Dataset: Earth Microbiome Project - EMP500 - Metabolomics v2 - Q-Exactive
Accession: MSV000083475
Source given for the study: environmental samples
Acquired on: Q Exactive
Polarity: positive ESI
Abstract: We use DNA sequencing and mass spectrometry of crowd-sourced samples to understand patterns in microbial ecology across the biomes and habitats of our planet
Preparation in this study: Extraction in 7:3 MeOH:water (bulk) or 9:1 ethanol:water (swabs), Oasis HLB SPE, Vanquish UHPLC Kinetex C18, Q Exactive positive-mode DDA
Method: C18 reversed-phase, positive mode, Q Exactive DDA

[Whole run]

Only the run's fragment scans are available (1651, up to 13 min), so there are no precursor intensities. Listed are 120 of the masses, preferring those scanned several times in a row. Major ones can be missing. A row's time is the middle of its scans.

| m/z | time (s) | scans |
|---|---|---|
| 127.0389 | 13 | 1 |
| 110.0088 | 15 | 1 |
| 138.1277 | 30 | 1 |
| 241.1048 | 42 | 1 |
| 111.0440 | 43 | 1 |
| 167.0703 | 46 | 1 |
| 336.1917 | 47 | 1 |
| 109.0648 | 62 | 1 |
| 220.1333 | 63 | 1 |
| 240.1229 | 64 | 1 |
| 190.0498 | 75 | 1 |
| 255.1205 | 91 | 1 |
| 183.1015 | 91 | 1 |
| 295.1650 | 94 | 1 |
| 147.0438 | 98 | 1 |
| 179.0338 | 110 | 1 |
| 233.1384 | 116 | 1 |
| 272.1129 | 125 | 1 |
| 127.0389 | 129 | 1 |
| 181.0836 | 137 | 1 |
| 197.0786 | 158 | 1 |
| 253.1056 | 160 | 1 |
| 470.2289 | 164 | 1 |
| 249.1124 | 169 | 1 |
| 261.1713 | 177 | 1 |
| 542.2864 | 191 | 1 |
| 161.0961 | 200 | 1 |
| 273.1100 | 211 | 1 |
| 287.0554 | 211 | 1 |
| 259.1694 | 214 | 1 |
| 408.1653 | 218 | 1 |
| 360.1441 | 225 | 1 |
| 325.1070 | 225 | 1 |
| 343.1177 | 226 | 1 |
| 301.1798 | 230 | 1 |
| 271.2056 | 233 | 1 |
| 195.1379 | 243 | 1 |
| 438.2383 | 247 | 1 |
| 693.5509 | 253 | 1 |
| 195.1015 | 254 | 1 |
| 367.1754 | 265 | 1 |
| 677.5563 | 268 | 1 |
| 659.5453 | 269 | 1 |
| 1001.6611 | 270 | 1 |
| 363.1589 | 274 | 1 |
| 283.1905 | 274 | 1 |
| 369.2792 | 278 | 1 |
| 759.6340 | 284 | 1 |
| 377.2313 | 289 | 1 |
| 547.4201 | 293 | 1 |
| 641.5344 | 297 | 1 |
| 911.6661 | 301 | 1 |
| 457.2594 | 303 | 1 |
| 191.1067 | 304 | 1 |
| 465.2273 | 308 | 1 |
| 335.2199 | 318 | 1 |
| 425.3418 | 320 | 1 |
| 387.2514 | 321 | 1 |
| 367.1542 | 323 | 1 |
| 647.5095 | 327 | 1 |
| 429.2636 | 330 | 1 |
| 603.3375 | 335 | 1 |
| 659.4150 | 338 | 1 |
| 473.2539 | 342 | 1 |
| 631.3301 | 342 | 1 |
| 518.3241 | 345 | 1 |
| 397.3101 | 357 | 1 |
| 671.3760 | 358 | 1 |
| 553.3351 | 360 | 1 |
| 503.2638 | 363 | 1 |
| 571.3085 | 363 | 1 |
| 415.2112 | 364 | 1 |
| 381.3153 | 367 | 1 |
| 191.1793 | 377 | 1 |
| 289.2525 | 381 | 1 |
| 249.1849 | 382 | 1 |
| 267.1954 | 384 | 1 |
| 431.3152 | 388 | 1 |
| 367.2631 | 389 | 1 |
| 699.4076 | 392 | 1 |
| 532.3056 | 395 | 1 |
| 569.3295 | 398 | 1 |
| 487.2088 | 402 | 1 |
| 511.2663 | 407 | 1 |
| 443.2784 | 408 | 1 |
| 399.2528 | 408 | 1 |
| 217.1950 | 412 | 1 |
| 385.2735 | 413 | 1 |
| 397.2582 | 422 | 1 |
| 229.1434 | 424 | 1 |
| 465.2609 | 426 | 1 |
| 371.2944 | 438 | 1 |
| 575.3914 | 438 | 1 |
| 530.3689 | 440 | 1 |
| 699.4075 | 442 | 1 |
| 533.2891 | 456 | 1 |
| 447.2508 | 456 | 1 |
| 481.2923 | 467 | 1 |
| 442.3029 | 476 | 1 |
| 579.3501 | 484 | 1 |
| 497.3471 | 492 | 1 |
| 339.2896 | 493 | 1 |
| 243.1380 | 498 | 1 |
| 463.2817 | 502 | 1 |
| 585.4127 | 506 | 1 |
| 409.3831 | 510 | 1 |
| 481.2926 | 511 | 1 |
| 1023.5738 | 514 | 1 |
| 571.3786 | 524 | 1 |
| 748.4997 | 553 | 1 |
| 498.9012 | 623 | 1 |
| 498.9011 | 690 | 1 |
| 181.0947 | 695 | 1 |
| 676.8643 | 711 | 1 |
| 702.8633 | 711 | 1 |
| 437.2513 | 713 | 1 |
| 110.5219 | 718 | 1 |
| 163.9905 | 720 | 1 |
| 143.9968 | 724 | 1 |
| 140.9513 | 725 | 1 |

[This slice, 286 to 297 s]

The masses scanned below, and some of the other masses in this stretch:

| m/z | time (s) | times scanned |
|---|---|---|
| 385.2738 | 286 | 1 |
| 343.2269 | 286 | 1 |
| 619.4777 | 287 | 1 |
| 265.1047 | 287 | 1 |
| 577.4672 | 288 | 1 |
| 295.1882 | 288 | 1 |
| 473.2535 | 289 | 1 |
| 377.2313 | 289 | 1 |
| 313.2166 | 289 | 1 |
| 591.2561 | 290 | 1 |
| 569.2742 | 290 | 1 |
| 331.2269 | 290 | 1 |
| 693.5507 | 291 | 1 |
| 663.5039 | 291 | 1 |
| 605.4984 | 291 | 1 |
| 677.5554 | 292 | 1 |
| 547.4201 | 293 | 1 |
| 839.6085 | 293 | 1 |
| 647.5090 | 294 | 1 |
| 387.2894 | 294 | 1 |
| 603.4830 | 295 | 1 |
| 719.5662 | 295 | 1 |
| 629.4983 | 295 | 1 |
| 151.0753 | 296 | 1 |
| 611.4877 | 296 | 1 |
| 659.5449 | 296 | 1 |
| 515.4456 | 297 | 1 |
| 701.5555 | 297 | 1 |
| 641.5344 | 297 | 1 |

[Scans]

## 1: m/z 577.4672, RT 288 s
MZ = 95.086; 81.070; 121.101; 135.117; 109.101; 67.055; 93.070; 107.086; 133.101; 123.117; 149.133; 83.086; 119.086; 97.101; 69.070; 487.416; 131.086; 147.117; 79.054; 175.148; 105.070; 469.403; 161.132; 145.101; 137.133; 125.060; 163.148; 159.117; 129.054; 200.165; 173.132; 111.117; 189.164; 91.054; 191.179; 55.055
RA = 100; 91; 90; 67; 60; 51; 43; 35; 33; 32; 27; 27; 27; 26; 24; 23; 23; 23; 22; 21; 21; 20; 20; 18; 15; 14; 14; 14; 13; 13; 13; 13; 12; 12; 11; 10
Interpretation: Ion C32H65O8+, likely [M+H]+ of C32H64O8; structure open. Estimated probability 0.85.
Fragment ions: 55.055 = C4H7+; 67.055 = C5H7+; 69.070 = C5H9+; 79.054 = C6H7+; 81.070 = C6H9+; 83.086 = C6H11+; 91.054 = C7H7+; 93.070 = C7H9+; 95.086 = C7H11+; 97.101 = C7H13+; 105.070 = C8H9+; 107.086 = C8H11+; 109.101 = C8H13+; 111.117 = C8H15+; 119.086 = C9H11+; 123.117 = C9H15+; 125.060 = C7H9O2+; 129.054 = C6H9O3+; 131.086 = C10H11+; 137.133 = C10H17+; 147.117 = C11H15+; 149.133 = C11H17+; 161.132 = C12H17+; 163.148 = C12H19+; 173.132 = C13H17+; 175.148 = C13H19+; 189.164 = C14H21+; 191.179 = C14H23+; 487.416 = C32H55O3+
Chance of each structure for C32H64O8 [M+H]+: OCC1(CO)CCCCCCCCCCCCCCCCCCCCC(CO)(CO)C(CO)(CO)C1(CO)CO: 21%; cyclodotriacontane-1,1,2,2,3,3,4,4-octol, OC1(O)CCCCCCCCCCCCCCCCCCCCCCCCCCCCC(O)(O)C(O)(O)C1(O)O: 7%; something else: 72%

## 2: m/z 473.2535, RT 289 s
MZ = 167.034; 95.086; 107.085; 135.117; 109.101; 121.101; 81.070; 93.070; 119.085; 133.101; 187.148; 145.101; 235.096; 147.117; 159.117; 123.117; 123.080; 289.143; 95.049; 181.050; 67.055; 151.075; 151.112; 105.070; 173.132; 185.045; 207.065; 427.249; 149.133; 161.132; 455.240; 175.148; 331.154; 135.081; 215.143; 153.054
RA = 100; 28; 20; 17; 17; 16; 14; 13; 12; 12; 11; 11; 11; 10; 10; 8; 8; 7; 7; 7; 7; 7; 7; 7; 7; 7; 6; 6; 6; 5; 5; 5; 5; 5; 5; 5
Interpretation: Composition C27H37O7+; not identified further. Estimated probability 1.00. Likely class: Prenol lipids.
Fragment ions: 67.055 = C5H7+; 81.070 = C6H9+; 93.070 = C7H9+; 95.049 = C6H7O+; 95.086 = C7H11+; 105.070 = C8H9+; 107.085 = C8H11+; 109.101 = C8H13+; 119.085 = C9H11+; 123.080 = C8H11O+; 123.117 = C9H15+; 135.081 = C9H11O+; 147.117 = C11H15+; 149.133 = C11H17+; 151.075 = C9H11O2+; 151.112 = C10H15O+; 153.054 = C8H9O3+; 161.132 = C12H17+; 167.034 = C8H7O4+; 173.132 = C13H17+; 175.148 = C13H19+; 181.050 = C9H9O4+; 185.045 = C8H9O5+; 187.148 = C14H19+; 207.065 = C11H11O4+; 215.143 = C15H19O+; 235.096 = C13H15O4+; 289.143 = C17H21O4+; 331.154 = C19H23O5+

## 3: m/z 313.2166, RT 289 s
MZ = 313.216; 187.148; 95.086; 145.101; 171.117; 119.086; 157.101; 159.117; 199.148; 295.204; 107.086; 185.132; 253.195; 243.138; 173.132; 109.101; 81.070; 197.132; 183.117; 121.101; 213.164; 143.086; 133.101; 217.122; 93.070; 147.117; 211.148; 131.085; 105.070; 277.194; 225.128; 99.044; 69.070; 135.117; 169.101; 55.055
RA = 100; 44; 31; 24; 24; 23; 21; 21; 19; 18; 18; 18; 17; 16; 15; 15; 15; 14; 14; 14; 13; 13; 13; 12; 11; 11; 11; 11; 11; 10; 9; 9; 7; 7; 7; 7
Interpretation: Composition C21H29O2+; not identified further. Estimated probability 1.00.
Fragment ions: 55.055 = C4H7+; 69.070 = C5H9+; 81.070 = C6H9+; 93.070 = C7H9+; 95.086 = C7H11+; 99.044 = C5H7O2+; 105.070 = C8H9+; 107.086 = C8H11+; 109.101 = C8H13+; 119.086 = C9H11+; 131.085 = C10H11+; 143.086 = C11H11+; 147.117 = C11H15+; 157.101 = C12H13+; 169.101 = C13H13+; 171.117 = C13H15+; 173.132 = C13H17+; 183.117 = C14H15+; 185.132 = C14H17+; 187.148 = C14H19+; 197.132 = C15H17+; 199.148 = C15H19+; 211.148 = C16H19+; 213.164 = C16H21+; 217.122 = C14H17O2+ (C7H12 lost); 225.128 = C16H17O+ (C5H12O lost); 243.138 = C16H19O2+ (C5H10 lost); 253.195 = C19H25+ (C2H4O2 lost); 277.194 = C21H25+ (2 H2O lost); 313.216 = C21H29O2+ (precursor)

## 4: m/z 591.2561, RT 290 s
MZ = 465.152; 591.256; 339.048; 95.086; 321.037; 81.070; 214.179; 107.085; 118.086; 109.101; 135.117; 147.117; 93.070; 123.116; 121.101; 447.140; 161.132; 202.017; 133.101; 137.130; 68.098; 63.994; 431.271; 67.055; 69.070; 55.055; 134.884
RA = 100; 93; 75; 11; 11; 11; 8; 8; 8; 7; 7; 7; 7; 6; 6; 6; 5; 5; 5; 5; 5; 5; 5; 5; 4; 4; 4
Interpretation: Tentative composition C32H40NaO9+. Another ion of the same compound would help confirm this. Estimated probability 0.80.
Fragment ions: 55.055 = C4H7+; 67.055 = C5H7+; 69.070 = C5H9+; 81.070 = C6H9+; 93.070 = C7H9+; 95.086 = C7H11+; 107.085 = C8H11+; 109.101 = C8H13+; 123.116 = C9H15+; 147.117 = C11H15+; 161.132 = C12H17+; 321.037 = C16H10NaO6+; 339.048 = C16H12NaO7+; 447.140 = C24H24NaO7+; 465.152 = C24H26NaO8+; 591.256 = C32H40NaO9+ (precursor)

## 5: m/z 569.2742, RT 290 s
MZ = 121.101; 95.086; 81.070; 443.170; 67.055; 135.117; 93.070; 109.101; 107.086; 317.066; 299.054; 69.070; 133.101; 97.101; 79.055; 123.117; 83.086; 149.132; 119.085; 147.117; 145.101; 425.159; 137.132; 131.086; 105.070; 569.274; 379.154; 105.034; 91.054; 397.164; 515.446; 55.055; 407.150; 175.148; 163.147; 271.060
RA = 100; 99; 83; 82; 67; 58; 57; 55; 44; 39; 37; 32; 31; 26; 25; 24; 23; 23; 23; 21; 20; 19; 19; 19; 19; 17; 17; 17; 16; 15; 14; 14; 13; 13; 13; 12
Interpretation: Tentative composition C32H41O9+. Estimated probability 0.82.
Fragment ions: 55.055 = C4H7+; 67.055 = C5H7+; 69.070 = C5H9+; 79.055 = C6H7+; 81.070 = C6H9+; 83.086 = C6H11+; 91.054 = C7H7+; 93.070 = C7H9+; 95.086 = C7H11+; 97.101 = C7H13+; 105.034 = C7H5O+; 105.070 = C8H9+; 107.086 = C8H11+; 109.101 = C8H13+; 119.085 = C9H11+; 123.117 = C9H15+; 131.086 = C10H11+; 137.132 = C10H17+; 147.117 = C11H15+; 149.132 = C11H17+; 163.147 = C12H19+; 175.148 = C13H19+; 271.060 = C15H11O5+; 317.066 = C16H13O7+; 379.154 = C23H23O5+; 397.164 = C23H25O6+; 407.150 = C24H23O6+; 425.159 = C24H25O7+; 443.170 = C24H27O8+; 569.274 = C32H41O9+ (precursor)

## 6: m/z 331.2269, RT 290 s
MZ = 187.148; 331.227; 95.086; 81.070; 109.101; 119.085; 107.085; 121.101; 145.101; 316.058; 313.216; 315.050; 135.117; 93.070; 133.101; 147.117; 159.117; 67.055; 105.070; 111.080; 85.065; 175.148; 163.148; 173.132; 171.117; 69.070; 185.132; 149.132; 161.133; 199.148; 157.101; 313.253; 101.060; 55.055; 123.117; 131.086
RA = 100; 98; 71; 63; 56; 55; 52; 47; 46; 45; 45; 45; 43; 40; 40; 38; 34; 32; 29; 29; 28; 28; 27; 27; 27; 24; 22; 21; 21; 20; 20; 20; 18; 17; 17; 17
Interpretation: Level 4: C21H31O3+.
Fragment ions: 55.055 = C4H7+; 67.055 = C5H7+; 69.070 = C5H9+; 81.070 = C6H9+; 85.065 = C5H9O+; 93.070 = C7H9+; 95.086 = C7H11+; 101.060 = C5H9O2+; 105.070 = C8H9+; 107.085 = C8H11+; 109.101 = C8H13+; 111.080 = C7H11O+; 119.085 = C9H11+; 123.117 = C9H15+; 131.086 = C10H11+; 147.117 = C11H15+; 149.132 = C11H17+; 157.101 = C12H13+; 161.133 = C12H17+; 163.148 = C12H19+; 171.117 = C13H15+; 173.132 = C13H17+; 175.148 = C13H19+; 185.132 = C14H17+; 187.148 = C14H19+; 199.148 = C15H19+; 313.216 = C21H29O2+ (H2O lost); 331.227 = C21H31O3+ (precursor)

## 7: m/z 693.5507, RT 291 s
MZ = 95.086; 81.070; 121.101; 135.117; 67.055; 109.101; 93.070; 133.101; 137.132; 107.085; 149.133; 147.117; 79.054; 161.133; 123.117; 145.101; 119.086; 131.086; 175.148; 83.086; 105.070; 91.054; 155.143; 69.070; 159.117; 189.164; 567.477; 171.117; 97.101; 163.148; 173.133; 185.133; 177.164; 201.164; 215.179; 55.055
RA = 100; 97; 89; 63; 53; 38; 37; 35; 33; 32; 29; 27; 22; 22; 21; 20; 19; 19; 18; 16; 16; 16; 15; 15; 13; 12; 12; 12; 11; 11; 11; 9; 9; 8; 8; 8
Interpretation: Ranked ion formulas (unconfirmed): C38H77O10+, score 0.65. If right, neutral C38H76O10, [M+H]+. Assuming C38H77O10+: peaks explained: 215.179 C16H23+, 201.164 C15H21+, 189.164 C14H21+, 185.133 C14H17+, 177.164 C13H21+, 175.148 C13H19+, 173.133 C13H17+, 171.117 C13H15+, 163.148 C12H19+, 161.133 C12H17+, 155.143 C10H19O+, 149.133 C11H17+, 147.117 C11H15+, 137.132 C10H17+, 131.086 C10H11+, 123.117 C9H15+, 119.086 C9H11+, 109.101 C8H13+, 107.085 C8H11+, 105.070 C8H9+, 97.101 C7H13+, 95.086 C7H11+, 93.070 C7H9+, 91.054 C7H7+, 83.086 C6H11+, 81.070 C6H9+, 79.054 C6H7+, 69.070 C5H9+, 67.055 C5H7+, 55.055 C4H7+.

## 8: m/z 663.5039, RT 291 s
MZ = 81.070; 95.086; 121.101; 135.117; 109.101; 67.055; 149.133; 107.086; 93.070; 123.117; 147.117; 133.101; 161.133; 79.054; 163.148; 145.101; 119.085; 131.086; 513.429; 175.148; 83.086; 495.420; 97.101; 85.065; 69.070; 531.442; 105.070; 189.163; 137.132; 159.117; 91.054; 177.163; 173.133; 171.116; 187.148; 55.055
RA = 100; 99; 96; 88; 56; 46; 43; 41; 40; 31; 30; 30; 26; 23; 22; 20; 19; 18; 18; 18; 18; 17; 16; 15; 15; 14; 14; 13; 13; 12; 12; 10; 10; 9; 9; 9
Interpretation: Ranked ion formulas (unconfirmed): C36H71O10+, score 0.84. If right, neutral C36H70O10, [M+H]+. Assuming C36H71O10+: fragments: 531.442 C34H59O4+, 513.429 C34H57O3+, 189.163 C14H21+, 187.148 C14H19+, 177.163 C13H21+, 175.148 C13H19+, 173.133 C13H17+, 171.116 C13H15+, 163.148 C12H19+, 161.133 C12H17+, 149.133 C11H17+, 147.117 C11H15+, 137.132 C10H17+, 131.086 C10H11+, 123.117 C9H15+, 119.085 C9H11+, 109.101 C8H13+, 107.086 C8H11+, 105.070 C8H9+, 97.101 C7H13+, 95.086 C7H11+, 93.070 C7H9+, 91.054 C7H7+, 85.065 C5H9O+, 83.086 C6H11+, 81.070 C6H9+, 79.054 C6H7+, 69.070 C5H9+, 67.055 C5H7+, 55.055 C4H7+.

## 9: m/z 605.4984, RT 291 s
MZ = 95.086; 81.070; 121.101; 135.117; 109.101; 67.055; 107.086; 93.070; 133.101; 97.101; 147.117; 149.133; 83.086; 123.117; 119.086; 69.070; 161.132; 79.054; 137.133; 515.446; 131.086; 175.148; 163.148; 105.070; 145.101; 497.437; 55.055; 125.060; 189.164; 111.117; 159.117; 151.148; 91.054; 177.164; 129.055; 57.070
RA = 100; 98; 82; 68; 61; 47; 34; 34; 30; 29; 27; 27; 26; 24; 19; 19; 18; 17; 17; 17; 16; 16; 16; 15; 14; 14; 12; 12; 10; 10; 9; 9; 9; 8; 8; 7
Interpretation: Ion C34H69O8+, likely [M+H]+ of C34H68O8; structure open. Estimated probability 0.93.
Fragment ions: 55.055 = C4H7+; 57.070 = C4H9+; 67.055 = C5H7+; 69.070 = C5H9+; 79.054 = C6H7+; 81.070 = C6H9+; 83.086 = C6H11+; 91.054 = C7H7+; 93.070 = C7H9+; 95.086 = C7H11+; 97.101 = C7H13+; 105.070 = C8H9+; 107.086 = C8H11+; 109.101 = C8H13+; 111.117 = C8H15+; 119.086 = C9H11+; 123.117 = C9H15+; 125.060 = C7H9O2+; 129.055 = C6H9O3+; 131.086 = C10H11+; 137.133 = C10H17+; 147.117 = C11H15+; 149.133 = C11H17+; 151.148 = C11H19+; 161.132 = C12H17+; 163.148 = C12H19+; 175.148 = C13H19+; 177.164 = C13H21+; 189.164 = C14H21+; 515.446 = C34H59O3+

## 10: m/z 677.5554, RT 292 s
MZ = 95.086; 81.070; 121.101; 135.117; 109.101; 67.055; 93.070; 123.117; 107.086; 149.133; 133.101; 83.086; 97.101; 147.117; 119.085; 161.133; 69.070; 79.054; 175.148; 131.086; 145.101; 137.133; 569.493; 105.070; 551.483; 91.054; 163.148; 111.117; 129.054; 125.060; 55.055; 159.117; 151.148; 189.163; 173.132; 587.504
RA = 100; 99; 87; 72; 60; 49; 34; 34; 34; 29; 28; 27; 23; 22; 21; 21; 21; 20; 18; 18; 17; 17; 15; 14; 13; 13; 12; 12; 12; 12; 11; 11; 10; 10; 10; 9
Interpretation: Ranked ion formulas (unconfirmed): C38H77O9+, score 0.81. If right, neutral C38H76O9, [M+H]+. Assuming C38H77O9+: peaks explained: 587.504 C38H67O4+, 189.163 C14H21+, 175.148 C13H19+, 173.132 C13H17+, 163.148 C12H19+, 161.133 C12H17+, 151.148 C11H19+, 149.133 C11H17+, 147.117 C11H15+, 137.133 C10H17+, 131.086 C10H11+, 129.054 C6H9O3+, 125.060 C7H9O2+, 123.117 C9H15+, 119.085 C9H11+, 111.117 C8H15+, 109.101 C8H13+, 107.086 C8H11+, 105.070 C8H9+, 97.101 C7H13+, 95.086 C7H11+, 93.070 C7H9+, 91.054 C7H7+, 83.086 C6H11+, 81.070 C6H9+, 79.054 C6H7+, 69.070 C5H9+, 67.055 C5H7+, 55.055 C4H7+.

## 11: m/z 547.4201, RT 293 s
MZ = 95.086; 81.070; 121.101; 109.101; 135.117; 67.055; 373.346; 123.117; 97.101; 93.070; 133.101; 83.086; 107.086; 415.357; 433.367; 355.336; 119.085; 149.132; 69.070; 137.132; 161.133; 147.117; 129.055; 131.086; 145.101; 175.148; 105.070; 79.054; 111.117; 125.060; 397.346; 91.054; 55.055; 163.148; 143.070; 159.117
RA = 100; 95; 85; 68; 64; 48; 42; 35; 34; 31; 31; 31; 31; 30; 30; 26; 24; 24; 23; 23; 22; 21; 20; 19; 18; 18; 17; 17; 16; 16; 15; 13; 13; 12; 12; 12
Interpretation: Tentative composition C30H59O8+. Estimated probability 0.75.
Fragment ions: 55.055 = C4H7+; 67.055 = C5H7+; 69.070 = C5H9+; 79.054 = C6H7+; 81.070 = C6H9+; 83.086 = C6H11+; 91.054 = C7H7+; 93.070 = C7H9+; 95.086 = C7H11+; 97.101 = C7H13+; 105.070 = C8H9+; 107.086 = C8H11+; 109.101 = C8H13+; 111.117 = C8H15+; 119.085 = C9H11+; 123.117 = C9H15+; 125.060 = C7H9O2+; 129.055 = C6H9O3+; 131.086 = C10H11+; 137.132 = C10H17+; 143.070 = C7H11O3+; 147.117 = C11H15+; 149.132 = C11H17+; 161.133 = C12H17+; 163.148 = C12H19+; 175.148 = C13H19+; 397.346 = C28H45O+; 415.357 = C28H47O2+; 433.367 = C28H49O3+

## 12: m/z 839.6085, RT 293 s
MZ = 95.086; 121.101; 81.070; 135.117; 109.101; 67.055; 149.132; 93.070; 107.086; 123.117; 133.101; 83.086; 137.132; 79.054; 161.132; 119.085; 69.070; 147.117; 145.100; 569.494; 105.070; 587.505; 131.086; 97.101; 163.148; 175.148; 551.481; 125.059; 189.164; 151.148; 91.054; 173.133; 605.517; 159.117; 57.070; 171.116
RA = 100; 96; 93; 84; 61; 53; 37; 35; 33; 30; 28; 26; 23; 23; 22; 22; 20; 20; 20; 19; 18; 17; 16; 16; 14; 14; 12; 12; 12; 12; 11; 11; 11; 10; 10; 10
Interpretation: Low-mass fragments fit 173.133 C13H17+, 171.116 C13H15+, 163.148 C12H19+, 161.132 C12H17+, 151.148 C11H19+, 149.132 C11H17+, 147.117 C11H15+, 137.132 C10H17+, 131.086 C10H11+, 125.059 C7H9O2+, 123.117 C9H15+, 119.085 C9H11+, 109.101 C8H13+, 107.086 C8H11+, 105.070 C8H9+, 97.101 C7H13+, 95.086 C7H11+, 93.070 C7H9+, 91.054 C7H7+, 83.086 C6H11+, 81.070 C6H9+, 79.054 C6H7+, 69.070 C5H9+, 67.055 C5H7+, 57.070 C4H9+.

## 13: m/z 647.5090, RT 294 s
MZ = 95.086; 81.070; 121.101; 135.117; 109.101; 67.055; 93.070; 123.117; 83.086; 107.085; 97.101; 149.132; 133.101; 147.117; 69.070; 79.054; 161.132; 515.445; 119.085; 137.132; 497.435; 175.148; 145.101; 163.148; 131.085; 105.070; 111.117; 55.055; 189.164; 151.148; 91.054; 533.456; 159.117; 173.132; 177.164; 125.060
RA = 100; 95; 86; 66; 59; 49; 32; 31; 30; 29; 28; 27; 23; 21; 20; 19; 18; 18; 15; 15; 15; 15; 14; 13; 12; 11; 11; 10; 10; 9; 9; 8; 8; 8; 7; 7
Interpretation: Tentative composition C36H71O9+. Another ion of the same compound would help confirm this. Estimated probability 0.89.
Fragment ions: 55.055 = C4H7+; 67.055 = C5H7+; 69.070 = C5H9+; 79.054 = C6H7+; 81.070 = C6H9+; 83.086 = C6H11+; 91.054 = C7H7+; 93.070 = C7H9+; 95.086 = C7H11+; 97.101 = C7H13+; 105.070 = C8H9+; 107.085 = C8H11+; 109.101 = C8H13+; 111.117 = C8H15+; 119.085 = C9H11+; 123.117 = C9H15+; 125.060 = C7H9O2+; 131.085 = C10H11+; 137.132 = C10H17+; 147.117 = C11H15+; 149.132 = C11H17+; 151.148 = C11H19+; 161.132 = C12H17+; 163.148 = C12H19+; 173.132 = C13H17+; 175.148 = C13H19+; 177.164 = C13H21+; 189.164 = C14H21+; 497.435 = C34H57O2+; 515.445 = C34H59O3+; 533.456 = C34H61O4+

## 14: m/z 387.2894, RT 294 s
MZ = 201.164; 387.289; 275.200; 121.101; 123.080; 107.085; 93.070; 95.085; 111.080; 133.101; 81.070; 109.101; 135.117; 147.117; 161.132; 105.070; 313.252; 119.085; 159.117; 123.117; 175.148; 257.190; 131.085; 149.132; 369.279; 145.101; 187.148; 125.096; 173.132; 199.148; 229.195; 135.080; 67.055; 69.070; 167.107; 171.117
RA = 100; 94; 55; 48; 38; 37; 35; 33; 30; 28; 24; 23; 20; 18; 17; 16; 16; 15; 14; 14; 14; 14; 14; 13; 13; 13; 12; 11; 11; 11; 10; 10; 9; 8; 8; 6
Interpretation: Composition C25H39O3+; not identified further. Estimated probability 0.99.
Fragment ions: 67.055 = C5H7+; 69.070 = C5H9+; 81.070 = C6H9+; 93.070 = C7H9+; 95.085 = C7H11+; 105.070 = C8H9+; 107.085 = C8H11+; 109.101 = C8H13+; 111.080 = C7H11O+; 119.085 = C9H11+; 123.080 = C8H11O+; 123.117 = C9H15+; 125.096 = C8H13O+; 131.085 = C10H11+; 135.080 = C9H11O+; 147.117 = C11H15+; 149.132 = C11H17+; 161.132 = C12H17+; 167.107 = C10H15O2+; 171.117 = C13H15+; 173.132 = C13H17+; 175.148 = C13H19+; 187.148 = C14H19+; 199.148 = C15H19+; 201.164 = C15H21+; 229.195 = C17H25+; 257.190 = C18H25O+; 275.200 = C18H27O2+; 313.252 = C22H33O+ (C3H6O2 lost); 369.279 = C25H37O2+ (H2O lost); 387.289 = C25H39O3+ (precursor)

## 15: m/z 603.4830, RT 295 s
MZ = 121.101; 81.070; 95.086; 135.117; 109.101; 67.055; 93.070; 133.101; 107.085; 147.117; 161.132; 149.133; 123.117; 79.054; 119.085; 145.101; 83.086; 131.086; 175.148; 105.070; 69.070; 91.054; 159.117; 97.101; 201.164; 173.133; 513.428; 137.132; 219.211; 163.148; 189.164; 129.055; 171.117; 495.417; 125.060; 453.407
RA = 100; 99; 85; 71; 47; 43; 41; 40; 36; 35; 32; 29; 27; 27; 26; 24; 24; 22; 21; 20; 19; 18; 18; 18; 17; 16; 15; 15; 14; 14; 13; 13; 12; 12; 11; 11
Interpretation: Ranked ion formulas (unconfirmed): C34H67O8+, score 0.89. If right, neutral C34H66O8, [M+H]+. Assuming C34H67O8+: assigned product ions: 219.211 C16H27+, 201.164 C15H21+, 189.164 C14H21+, 175.148 C13H19+, 173.133 C13H17+, 171.117 C13H15+, 163.148 C12H19+, 161.132 C12H17+, 149.133 C11H17+, 147.117 C11H15+, 137.132 C10H17+, 131.086 C10H11+, 129.055 C6H9O3+, 125.060 C7H9O2+, 123.117 C9H15+, 119.085 C9H11+, 109.101 C8H13+, 107.085 C8H11+, 105.070 C8H9+, 97.101 C7H13+, 95.086 C7H11+, 93.070 C7H9+, 91.054 C7H7+, 83.086 C6H11+, 81.070 C6H9+, 79.054 C6H7+, 69.070 C5H9+, 67.055 C5H7+.

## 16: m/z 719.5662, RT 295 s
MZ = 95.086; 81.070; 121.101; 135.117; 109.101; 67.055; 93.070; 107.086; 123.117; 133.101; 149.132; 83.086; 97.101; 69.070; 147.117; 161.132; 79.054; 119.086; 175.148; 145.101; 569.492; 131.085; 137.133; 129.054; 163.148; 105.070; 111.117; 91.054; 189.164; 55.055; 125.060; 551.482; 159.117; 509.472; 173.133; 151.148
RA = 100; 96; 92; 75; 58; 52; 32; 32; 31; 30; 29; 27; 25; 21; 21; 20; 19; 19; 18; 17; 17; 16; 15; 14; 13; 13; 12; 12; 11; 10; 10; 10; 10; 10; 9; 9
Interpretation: Ranked ion formulas (unconfirmed): C40H79O10+, score 0.85. If right, neutral C40H78O10, [M+H]+. Assuming C40H79O10+: fragment formulas: 569.492 C38H65O3+, 189.164 C14H21+, 175.148 C13H19+, 173.133 C13H17+, 163.148 C12H19+, 161.132 C12H17+, 151.148 C11H19+, 149.132 C11H17+, 147.117 C11H15+, 137.133 C10H17+, 131.085 C10H11+, 129.054 C6H9O3+, 125.060 C7H9O2+, 123.117 C9H15+, 119.086 C9H11+, 111.117 C8H15+, 109.101 C8H13+, 107.086 C8H11+, 105.070 C8H9+, 97.101 C7H13+, 95.086 C7H11+, 93.070 C7H9+, 91.054 C7H7+, 83.086 C6H11+, 81.070 C6H9+, 79.054 C6H7+, 69.070 C5H9+, 67.055 C5H7+, 55.055 C4H7+.

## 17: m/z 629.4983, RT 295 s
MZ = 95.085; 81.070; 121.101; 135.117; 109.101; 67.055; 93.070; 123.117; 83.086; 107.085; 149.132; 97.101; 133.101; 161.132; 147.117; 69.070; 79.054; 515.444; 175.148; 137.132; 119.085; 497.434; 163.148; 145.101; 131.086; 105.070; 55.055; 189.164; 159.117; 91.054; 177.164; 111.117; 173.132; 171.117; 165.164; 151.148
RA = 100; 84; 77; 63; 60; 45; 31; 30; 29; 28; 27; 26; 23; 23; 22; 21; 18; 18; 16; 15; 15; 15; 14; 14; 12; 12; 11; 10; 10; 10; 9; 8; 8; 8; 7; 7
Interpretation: Composition C36H69O8+; not identified further. Estimated probability 0.92. Likely class: Fatty Acyls.
Fragment ions: 55.055 = C4H7+; 67.055 = C5H7+; 69.070 = C5H9+; 79.054 = C6H7+; 81.070 = C6H9+; 83.086 = C6H11+; 91.054 = C7H7+; 93.070 = C7H9+; 95.085 = C7H11+; 97.101 = C7H13+; 105.070 = C8H9+; 107.085 = C8H11+; 109.101 = C8H13+; 111.117 = C8H15+; 119.085 = C9H11+; 123.117 = C9H15+; 131.086 = C10H11+; 137.132 = C10H17+; 147.117 = C11H15+; 149.132 = C11H17+; 151.148 = C11H19+; 161.132 = C12H17+; 163.148 = C12H19+; 165.164 = C12H21+; 171.117 = C13H15+; 173.132 = C13H17+; 175.148 = C13H19+; 177.164 = C13H21+; 189.164 = C14H21+; 497.434 = C34H57O2+; 515.444 = C34H59O3+

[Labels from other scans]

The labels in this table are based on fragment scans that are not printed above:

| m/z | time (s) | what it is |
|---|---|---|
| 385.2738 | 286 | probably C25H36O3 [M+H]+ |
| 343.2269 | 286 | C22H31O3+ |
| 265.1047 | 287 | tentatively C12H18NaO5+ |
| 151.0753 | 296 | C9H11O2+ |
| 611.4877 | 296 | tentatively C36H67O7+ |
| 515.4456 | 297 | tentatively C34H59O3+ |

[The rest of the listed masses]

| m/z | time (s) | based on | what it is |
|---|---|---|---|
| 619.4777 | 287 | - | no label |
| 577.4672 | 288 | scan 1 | probably C32H64O8 [M+H]+ |
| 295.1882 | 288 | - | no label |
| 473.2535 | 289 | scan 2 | C27H37O7+ |
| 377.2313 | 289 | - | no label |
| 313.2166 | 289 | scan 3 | C21H29O2+ |
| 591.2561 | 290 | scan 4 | tentatively C32H40NaO9+ |
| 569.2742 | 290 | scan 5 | tentatively C32H41O9+ |
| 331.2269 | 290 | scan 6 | C21H31O3+ |
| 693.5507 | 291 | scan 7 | no label |
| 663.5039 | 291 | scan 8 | no label |
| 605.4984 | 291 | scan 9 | probably C34H68O8 [M+H]+ |
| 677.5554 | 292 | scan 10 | no label |
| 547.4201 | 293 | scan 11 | tentatively C30H59O8+ |
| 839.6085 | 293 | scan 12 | no label |
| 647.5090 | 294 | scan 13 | tentatively C36H71O9+ |
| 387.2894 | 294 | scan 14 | C25H39O3+ |
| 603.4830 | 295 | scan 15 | no label |
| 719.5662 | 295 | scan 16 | no label |
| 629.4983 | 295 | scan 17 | C36H69O8+ |
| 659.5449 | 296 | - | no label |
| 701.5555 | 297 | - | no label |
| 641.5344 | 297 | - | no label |